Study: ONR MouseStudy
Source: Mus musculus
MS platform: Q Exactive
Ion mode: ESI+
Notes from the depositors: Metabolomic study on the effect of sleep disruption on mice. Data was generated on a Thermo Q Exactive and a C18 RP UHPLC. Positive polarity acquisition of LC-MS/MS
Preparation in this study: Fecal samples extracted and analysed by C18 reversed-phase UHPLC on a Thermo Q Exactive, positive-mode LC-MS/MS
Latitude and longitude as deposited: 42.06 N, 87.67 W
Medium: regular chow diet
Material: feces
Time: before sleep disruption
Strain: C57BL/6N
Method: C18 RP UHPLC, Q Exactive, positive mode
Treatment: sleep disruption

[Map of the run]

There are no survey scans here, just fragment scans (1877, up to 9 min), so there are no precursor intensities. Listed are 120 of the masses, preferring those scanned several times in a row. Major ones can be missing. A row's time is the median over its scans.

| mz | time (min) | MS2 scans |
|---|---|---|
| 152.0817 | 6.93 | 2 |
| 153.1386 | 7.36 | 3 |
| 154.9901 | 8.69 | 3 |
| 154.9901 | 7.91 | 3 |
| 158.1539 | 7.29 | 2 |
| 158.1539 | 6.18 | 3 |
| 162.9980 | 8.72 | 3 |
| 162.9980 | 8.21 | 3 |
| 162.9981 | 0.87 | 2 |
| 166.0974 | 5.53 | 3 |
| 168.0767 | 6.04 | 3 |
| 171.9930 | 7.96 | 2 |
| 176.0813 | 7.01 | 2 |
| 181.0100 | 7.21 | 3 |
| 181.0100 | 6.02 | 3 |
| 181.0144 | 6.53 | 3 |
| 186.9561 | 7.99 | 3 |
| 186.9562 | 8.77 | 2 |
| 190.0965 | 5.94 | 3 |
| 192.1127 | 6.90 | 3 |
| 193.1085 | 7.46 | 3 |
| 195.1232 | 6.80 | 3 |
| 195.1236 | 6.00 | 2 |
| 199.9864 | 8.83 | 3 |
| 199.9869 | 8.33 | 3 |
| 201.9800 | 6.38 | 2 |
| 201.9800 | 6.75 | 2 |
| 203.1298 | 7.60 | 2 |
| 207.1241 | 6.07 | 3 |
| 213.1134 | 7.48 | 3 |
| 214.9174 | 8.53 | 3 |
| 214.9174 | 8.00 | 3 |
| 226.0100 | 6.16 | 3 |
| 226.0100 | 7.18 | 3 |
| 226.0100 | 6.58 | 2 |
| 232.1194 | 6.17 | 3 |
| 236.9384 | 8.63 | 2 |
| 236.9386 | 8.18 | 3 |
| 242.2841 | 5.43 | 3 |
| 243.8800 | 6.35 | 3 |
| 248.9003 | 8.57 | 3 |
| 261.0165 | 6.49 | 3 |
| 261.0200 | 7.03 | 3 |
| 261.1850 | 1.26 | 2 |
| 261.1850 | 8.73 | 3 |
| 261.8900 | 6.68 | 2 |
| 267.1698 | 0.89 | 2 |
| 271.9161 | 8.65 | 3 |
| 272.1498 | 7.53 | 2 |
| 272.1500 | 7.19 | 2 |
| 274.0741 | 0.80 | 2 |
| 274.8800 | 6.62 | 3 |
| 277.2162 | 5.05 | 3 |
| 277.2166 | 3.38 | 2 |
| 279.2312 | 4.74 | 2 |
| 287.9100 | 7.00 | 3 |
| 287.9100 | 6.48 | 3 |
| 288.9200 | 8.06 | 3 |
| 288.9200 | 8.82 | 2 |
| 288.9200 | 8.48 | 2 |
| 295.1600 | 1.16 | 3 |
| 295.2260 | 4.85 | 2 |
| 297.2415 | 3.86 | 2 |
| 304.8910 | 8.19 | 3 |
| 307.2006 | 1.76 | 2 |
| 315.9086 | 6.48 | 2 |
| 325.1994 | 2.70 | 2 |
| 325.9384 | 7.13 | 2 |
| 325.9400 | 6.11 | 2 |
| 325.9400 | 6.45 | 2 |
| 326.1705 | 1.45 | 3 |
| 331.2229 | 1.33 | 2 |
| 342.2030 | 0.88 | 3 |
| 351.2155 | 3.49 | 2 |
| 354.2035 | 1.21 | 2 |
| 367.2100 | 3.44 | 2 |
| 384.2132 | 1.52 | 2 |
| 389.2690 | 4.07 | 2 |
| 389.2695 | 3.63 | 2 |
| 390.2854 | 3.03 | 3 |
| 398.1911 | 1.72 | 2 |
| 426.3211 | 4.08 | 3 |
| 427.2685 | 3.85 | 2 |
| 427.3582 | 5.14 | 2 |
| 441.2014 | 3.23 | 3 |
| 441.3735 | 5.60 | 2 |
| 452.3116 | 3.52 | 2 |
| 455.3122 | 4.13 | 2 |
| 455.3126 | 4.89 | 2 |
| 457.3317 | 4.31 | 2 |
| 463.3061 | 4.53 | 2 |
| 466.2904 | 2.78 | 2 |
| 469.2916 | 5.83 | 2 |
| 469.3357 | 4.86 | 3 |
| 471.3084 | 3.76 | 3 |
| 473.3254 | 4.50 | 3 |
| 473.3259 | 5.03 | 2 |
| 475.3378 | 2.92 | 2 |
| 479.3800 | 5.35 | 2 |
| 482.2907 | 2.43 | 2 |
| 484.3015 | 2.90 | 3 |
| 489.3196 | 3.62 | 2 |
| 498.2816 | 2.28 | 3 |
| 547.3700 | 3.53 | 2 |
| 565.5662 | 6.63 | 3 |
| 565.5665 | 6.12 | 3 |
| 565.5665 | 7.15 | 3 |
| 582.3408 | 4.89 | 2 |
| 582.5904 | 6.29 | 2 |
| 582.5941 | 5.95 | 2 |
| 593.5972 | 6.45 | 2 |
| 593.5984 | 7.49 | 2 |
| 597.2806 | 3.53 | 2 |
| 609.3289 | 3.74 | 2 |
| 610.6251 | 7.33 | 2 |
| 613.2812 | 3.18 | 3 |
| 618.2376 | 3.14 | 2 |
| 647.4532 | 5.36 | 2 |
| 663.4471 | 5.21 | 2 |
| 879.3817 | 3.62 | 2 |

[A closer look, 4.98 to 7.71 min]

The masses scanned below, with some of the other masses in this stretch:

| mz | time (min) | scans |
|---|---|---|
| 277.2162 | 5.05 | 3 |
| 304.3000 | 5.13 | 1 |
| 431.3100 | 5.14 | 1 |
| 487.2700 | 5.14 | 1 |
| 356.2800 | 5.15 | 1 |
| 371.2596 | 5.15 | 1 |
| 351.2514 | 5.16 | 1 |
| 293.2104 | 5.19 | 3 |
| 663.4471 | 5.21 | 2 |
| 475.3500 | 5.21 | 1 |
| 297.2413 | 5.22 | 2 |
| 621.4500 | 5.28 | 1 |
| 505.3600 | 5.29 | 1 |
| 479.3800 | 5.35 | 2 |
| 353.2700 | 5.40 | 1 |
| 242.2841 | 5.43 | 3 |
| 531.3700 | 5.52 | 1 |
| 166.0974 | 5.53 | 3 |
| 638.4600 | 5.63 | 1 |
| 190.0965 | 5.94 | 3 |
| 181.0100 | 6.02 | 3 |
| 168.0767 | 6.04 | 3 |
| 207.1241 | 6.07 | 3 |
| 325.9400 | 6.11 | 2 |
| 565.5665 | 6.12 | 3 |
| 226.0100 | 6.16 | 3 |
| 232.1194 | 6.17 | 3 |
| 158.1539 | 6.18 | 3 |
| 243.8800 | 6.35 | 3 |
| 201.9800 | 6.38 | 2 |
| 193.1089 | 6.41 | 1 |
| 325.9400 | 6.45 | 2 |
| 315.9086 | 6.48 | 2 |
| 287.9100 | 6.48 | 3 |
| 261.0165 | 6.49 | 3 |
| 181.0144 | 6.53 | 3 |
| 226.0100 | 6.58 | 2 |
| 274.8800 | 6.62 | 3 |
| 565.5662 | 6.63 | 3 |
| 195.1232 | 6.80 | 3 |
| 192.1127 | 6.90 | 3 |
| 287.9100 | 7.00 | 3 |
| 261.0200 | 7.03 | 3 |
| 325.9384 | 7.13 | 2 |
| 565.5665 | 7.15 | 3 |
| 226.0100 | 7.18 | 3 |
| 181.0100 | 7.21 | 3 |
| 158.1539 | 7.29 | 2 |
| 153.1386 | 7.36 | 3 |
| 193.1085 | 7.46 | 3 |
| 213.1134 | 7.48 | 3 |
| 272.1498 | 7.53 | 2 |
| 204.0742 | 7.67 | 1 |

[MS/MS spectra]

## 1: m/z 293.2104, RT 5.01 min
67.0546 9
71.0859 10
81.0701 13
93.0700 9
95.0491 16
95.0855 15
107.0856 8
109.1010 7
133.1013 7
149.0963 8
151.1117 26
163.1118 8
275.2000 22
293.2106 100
Ion formula C18H29O3+; adduct and structure open.
Peak assignments:
67.0546 C5H7+
71.0859 C5H11+
81.0701 C6H9+
93.0700 C7H9+
95.0491 C6H7O+
95.0855 C7H11+
107.0856 C8H11+
109.1010 C8H13+
133.1013 C10H13+
149.0963 C10H13O+
151.1117 C10H15O+
163.1118 C11H15O+
275.2000 C18H27O2+
293.2106 C18H29O3+ (precursor)

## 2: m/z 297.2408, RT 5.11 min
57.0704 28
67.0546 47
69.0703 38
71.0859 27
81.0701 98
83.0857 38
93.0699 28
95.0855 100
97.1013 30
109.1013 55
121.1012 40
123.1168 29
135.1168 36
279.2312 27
A weak lead: FA 18:1;O2, C18H34O4, [M+H-H2O]+.
Peak assignments:
57.0704 C4H9+
67.0546 C5H7+
69.0703 C5H9+
71.0859 C5H11+
81.0701 C6H9+
83.0857 C6H11+
93.0699 C7H9+
95.0855 C7H11+
97.1013 C7H13+
109.1013 C8H13+
123.1168 C9H15+
135.1168 C10H15+
279.2312 C18H31O2+

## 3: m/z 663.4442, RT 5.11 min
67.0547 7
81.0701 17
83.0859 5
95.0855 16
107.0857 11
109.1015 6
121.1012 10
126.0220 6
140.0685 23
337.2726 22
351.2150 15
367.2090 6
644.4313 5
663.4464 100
Fragments with one fitting formula: 109.1015 C8H13+, 107.0857 C8H11+, 95.0855 C7H11+, 83.0859 C6H11+, 81.0701 C6H9+, 67.0547 C5H7+.

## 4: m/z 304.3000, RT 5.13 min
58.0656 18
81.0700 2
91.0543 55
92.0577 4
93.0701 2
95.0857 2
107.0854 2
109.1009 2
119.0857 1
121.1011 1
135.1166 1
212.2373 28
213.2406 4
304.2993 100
[M]+ of C21H38N; probably Benzododecinium, CCCCCCCCCCCC[N+](C)(C)Cc1ccccc1 or a near isomer. Likely class: Benzene and substituted derivatives.
Peak assignments:
58.0656 C3H8N+
91.0543 C7H7+
95.0857 C7H11+
212.2373 C14H30N+
304.2993 C21H38N+ (precursor)

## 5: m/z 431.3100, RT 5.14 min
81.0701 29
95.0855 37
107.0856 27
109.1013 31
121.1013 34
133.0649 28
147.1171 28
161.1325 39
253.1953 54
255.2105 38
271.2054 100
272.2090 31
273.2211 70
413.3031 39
Likely formula C22H42N2O6 ([M+H]+, ion C22H43N2O6+). A better scan would help confirm this.
Ranked candidates for C22H42N2O6 [M+H]+:
N-3-hydroxy-13-methyl-hexadecanoyl glycyl-serine, CC(C)CCCCCCCCCCCC(O)CC(=O)NCC(=O)NC(CO)C(=O)O (0.11)
CCCCCCCCCCCCCCC(O)CC(=O)NCC(=O)NC(CO)C(=O)O (in silico) (0.03)
CCCC(C)CCCCCCCCCC(O)CC(=O)NCC(=O)NC(CO)C(=O)O (0.03)
other (0.83)
Peak assignments:
81.0701 C6H9+
95.0855 C7H11+
107.0856 C8H11+
109.1013 C8H13+
133.0649 C9H9O+
147.1171 C11H15+
161.1325 C12H17+
253.1953 C19H25+
255.2105 C19H27+
271.2054 C19H27O+
273.2211 C19H29O+
413.3031 C22H41N2O5+

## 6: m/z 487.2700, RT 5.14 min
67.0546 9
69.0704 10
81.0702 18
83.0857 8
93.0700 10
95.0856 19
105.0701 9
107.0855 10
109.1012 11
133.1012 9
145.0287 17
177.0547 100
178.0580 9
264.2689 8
Best ion formula, uncertain: C28H39O7+.
Peak assignments:
67.0546 C5H7+
69.0704 C5H9+
81.0702 C6H9+
83.0857 C6H11+
93.0700 C7H9+
95.0856 C7H11+
105.0701 C8H9+
107.0855 C8H11+
109.1012 C8H13+
133.1012 C10H13+
145.0287 C9H5O2+
177.0547 C10H9O3+

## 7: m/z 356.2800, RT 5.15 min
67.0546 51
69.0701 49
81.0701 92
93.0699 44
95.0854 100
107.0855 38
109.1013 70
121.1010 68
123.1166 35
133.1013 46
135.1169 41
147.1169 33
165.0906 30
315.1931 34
Likely formula C20H34O4 ([M+NH4]+, ion C20H38NO4+).
Peak assignments:
67.0546 C5H7+
69.0701 C5H9+
81.0701 C6H9+
93.0699 C7H9+
95.0854 C7H11+
107.0855 C8H11+
109.1013 C8H13+
123.1166 C9H15+
133.1013 C10H13+
135.1169 C10H15+
147.1169 C11H15+
165.0906 C10H13O2+

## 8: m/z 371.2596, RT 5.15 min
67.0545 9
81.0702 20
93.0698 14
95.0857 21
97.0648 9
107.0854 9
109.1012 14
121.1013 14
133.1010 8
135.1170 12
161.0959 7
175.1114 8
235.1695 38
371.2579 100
[M+H]+ of C24H34O3, probably 3-oxochola-4,6-dien-24-oate, CC(CCC(=O)O)C1CCC2C3C=CC4=CC(=O)CCC4(C)C3CCC12C. Likely class: Steroids and steroid derivatives.
Ranked candidates for C24H34O3 [M+H]+:
3-oxochola-4,6-dien-24-oate, CC(CCC(=O)O)C1CCC2C3C=CC4=CC(=O)CCC4(C)C3CCC12C (0.86)
other (0.14)
Peak assignments:
67.0545 C5H7+
81.0702 C6H9+
93.0698 C7H9+
95.0857 C7H11+
97.0648 C6H9O+
107.0854 C8H11+
109.1012 C8H13+
133.1010 C10H13+
135.1170 C10H15+
161.0959 C11H13O+
175.1114 C12H15O+
235.1695 C15H23O2+
371.2579 C24H35O3+ (precursor)

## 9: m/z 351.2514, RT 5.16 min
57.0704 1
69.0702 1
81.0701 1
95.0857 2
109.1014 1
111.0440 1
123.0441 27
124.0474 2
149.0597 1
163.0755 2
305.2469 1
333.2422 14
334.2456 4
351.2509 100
Best ion formula, uncertain: C21H35O4+. A better scan would help confirm this.
Peak assignments:
69.0702 C5H9+
81.0701 C6H9+
95.0857 C7H11+
109.1014 C8H13+
111.0440 C6H7O2+
123.0441 C7H7O2+
163.0755 C10H11O2+
333.2422 C21H33O3+
351.2509 C21H35O4+ (precursor)

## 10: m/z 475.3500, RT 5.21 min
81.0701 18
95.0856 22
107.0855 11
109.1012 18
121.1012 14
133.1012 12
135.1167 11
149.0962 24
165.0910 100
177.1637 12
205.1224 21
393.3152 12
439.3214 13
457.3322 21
Fragments with one fitting formula: 135.1167 C10H15+, 133.1012 C10H13+, 109.1012 C8H13+, 107.0855 C8H11+, 95.0856 C7H11+, 81.0701 C6H9+.

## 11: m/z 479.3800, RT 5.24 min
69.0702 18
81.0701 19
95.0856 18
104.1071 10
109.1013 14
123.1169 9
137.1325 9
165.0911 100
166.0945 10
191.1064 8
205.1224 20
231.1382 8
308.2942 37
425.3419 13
Fragments with one fitting formula: 137.1325 C10H17+, 123.1169 C9H15+, 109.1013 C8H13+, 104.1071 C5H14NO+, 95.0856 C7H11+, 81.0701 C6H9+, 69.0702 C5H9+.

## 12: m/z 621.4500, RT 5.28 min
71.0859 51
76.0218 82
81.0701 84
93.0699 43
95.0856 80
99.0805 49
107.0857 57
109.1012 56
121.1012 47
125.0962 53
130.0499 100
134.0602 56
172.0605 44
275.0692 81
Fragments with one fitting formula: 130.0499 C5H8NO3+, 109.1012 C8H13+, 107.0857 C8H11+, 95.0856 C7H11+, 93.0699 C7H9+, 81.0701 C6H9+, 71.0859 C5H11+.

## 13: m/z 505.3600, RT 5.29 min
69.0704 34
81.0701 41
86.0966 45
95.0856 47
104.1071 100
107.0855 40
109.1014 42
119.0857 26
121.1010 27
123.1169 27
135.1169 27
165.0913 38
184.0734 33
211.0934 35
Fragments with one fitting formula: 135.1169 C10H15+, 123.1169 C9H15+, 119.0857 C9H11+, 109.1014 C8H13+, 107.0855 C8H11+, 104.1071 C5H14NO+, 95.0856 C7H11+, 86.0966 C5H12N+, 81.0701 C6H9+, 69.0704 C5H9+.

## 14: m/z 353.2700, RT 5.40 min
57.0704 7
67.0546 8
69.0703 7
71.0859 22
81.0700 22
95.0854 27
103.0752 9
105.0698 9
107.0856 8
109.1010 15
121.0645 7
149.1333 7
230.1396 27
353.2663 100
Best ion formula, uncertain: C21H37O4+.
Peak assignments:
57.0704 C4H9+
67.0546 C5H7+
69.0703 C5H9+
71.0859 C5H11+
81.0700 C6H9+
95.0854 C7H11+
103.0752 C5H11O2+
105.0698 C8H9+
107.0856 C8H11+
109.1010 C8H13+
121.0645 C8H9O+
149.1333 C11H17+
353.2663 C21H37O4+ (precursor)

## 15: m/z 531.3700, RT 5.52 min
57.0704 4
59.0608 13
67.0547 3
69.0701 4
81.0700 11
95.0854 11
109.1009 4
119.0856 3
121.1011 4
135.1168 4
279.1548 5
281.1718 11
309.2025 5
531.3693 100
Fragments with one fitting formula: 135.1168 C10H15+, 119.0856 C9H11+, 109.1009 C8H13+, 95.0854 C7H11+, 81.0700 C6H9+, 69.0701 C5H9+, 67.0547 C5H7+, 59.0608 C2H7N2+, 57.0704 C4H9+.

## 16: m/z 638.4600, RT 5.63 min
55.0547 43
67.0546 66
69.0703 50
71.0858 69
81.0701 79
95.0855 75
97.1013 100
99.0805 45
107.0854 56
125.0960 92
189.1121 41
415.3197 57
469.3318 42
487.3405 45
Fragments with one fitting formula: 107.0854 C8H11+, 97.1013 C7H13+, 95.0855 C7H11+, 81.0701 C6H9+, 71.0858 C5H11+, 69.0703 C5H9+, 67.0546 C5H7+, 55.0547 C4H7+.

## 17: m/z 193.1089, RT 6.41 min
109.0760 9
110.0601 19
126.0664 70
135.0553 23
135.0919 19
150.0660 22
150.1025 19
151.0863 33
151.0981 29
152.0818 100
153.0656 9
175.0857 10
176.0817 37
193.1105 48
Best ion formula, uncertain: C9H13N4O+. The call may need more than this one scan.
Peak assignments:
109.0760 C6H9N2+
110.0601 C6H8NO+
126.0664 C5H8N3O+
135.0553 C7H7N2O+
135.0919 C8H11N2+
150.0660 C7H8N3O+
150.1025 C8H12N3+
151.0863 C8H11N2O+
151.0981 C7H11N4+
152.0818 C7H10N3O+
176.0817 C9H10N3O+
193.1105 C9H13N4O+ (precursor)

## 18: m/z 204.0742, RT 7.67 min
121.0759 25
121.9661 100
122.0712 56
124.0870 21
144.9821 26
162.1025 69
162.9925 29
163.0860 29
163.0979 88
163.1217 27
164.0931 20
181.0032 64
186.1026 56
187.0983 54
Fragments with one fitting formula: 121.0759 C7H9N2+.

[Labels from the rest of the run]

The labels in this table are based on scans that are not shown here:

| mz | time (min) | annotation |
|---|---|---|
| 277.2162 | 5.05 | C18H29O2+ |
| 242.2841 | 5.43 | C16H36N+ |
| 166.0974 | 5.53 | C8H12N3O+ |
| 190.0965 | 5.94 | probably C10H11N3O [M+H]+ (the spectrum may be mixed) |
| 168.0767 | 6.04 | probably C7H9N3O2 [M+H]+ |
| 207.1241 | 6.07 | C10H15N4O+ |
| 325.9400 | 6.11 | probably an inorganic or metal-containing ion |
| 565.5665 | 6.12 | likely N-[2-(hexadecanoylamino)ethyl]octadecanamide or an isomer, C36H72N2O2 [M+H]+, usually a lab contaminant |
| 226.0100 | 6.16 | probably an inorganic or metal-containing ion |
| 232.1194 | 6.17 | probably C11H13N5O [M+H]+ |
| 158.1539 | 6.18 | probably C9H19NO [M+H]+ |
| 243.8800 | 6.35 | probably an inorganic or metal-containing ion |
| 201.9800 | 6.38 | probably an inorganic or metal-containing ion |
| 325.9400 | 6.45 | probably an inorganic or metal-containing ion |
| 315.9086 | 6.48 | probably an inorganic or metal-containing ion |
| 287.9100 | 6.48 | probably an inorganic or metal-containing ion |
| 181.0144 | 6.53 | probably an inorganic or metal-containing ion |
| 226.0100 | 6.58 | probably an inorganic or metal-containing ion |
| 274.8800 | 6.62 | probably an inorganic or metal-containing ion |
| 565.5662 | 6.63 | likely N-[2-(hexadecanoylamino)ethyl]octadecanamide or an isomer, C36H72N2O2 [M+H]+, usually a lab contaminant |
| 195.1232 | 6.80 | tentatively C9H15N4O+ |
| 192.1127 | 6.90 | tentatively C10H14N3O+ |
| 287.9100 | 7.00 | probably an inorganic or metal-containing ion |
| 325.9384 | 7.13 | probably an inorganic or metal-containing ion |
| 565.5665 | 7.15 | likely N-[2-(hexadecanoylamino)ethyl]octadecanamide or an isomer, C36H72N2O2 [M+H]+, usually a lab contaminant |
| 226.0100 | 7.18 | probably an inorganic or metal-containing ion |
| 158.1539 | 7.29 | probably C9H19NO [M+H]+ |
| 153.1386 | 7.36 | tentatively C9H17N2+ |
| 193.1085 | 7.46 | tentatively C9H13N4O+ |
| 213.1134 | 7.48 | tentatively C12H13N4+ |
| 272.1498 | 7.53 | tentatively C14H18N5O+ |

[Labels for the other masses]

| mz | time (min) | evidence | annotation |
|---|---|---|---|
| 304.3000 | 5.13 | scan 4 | likely Benzododecinium or an isomer, C21H38N [M]+, usually a lab contaminant |
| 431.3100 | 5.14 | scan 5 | probably C22H42N2O6 [M+H]+ |
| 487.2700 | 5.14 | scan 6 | tentatively C28H39O7+ |
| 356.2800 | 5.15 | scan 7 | probably C20H34O4 [M+NH4]+ |
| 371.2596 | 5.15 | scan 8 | likely 3-oxochola-4,6-dien-24-oate, C24H34O3 [M+H]+ |
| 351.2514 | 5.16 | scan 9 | tentatively C21H35O4+ |
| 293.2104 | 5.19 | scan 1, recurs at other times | C18H29O3+ (perhaps background, or a peak's tail) |
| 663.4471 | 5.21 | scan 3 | no label |
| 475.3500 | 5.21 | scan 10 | no label |
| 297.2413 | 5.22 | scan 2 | tentatively FA 18:1;O2, C18H34O4 [M+H-H2O]+ |
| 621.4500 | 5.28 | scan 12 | no label |
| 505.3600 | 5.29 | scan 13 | no label |
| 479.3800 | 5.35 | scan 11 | no label |
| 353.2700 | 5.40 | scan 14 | tentatively C21H37O4+ |
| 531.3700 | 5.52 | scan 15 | no label |
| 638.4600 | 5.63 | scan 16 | no label |
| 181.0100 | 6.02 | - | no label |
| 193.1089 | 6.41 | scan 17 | tentatively C9H13N4O+ |
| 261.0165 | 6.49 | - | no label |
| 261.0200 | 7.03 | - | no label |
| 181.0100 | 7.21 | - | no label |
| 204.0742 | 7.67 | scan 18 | no label |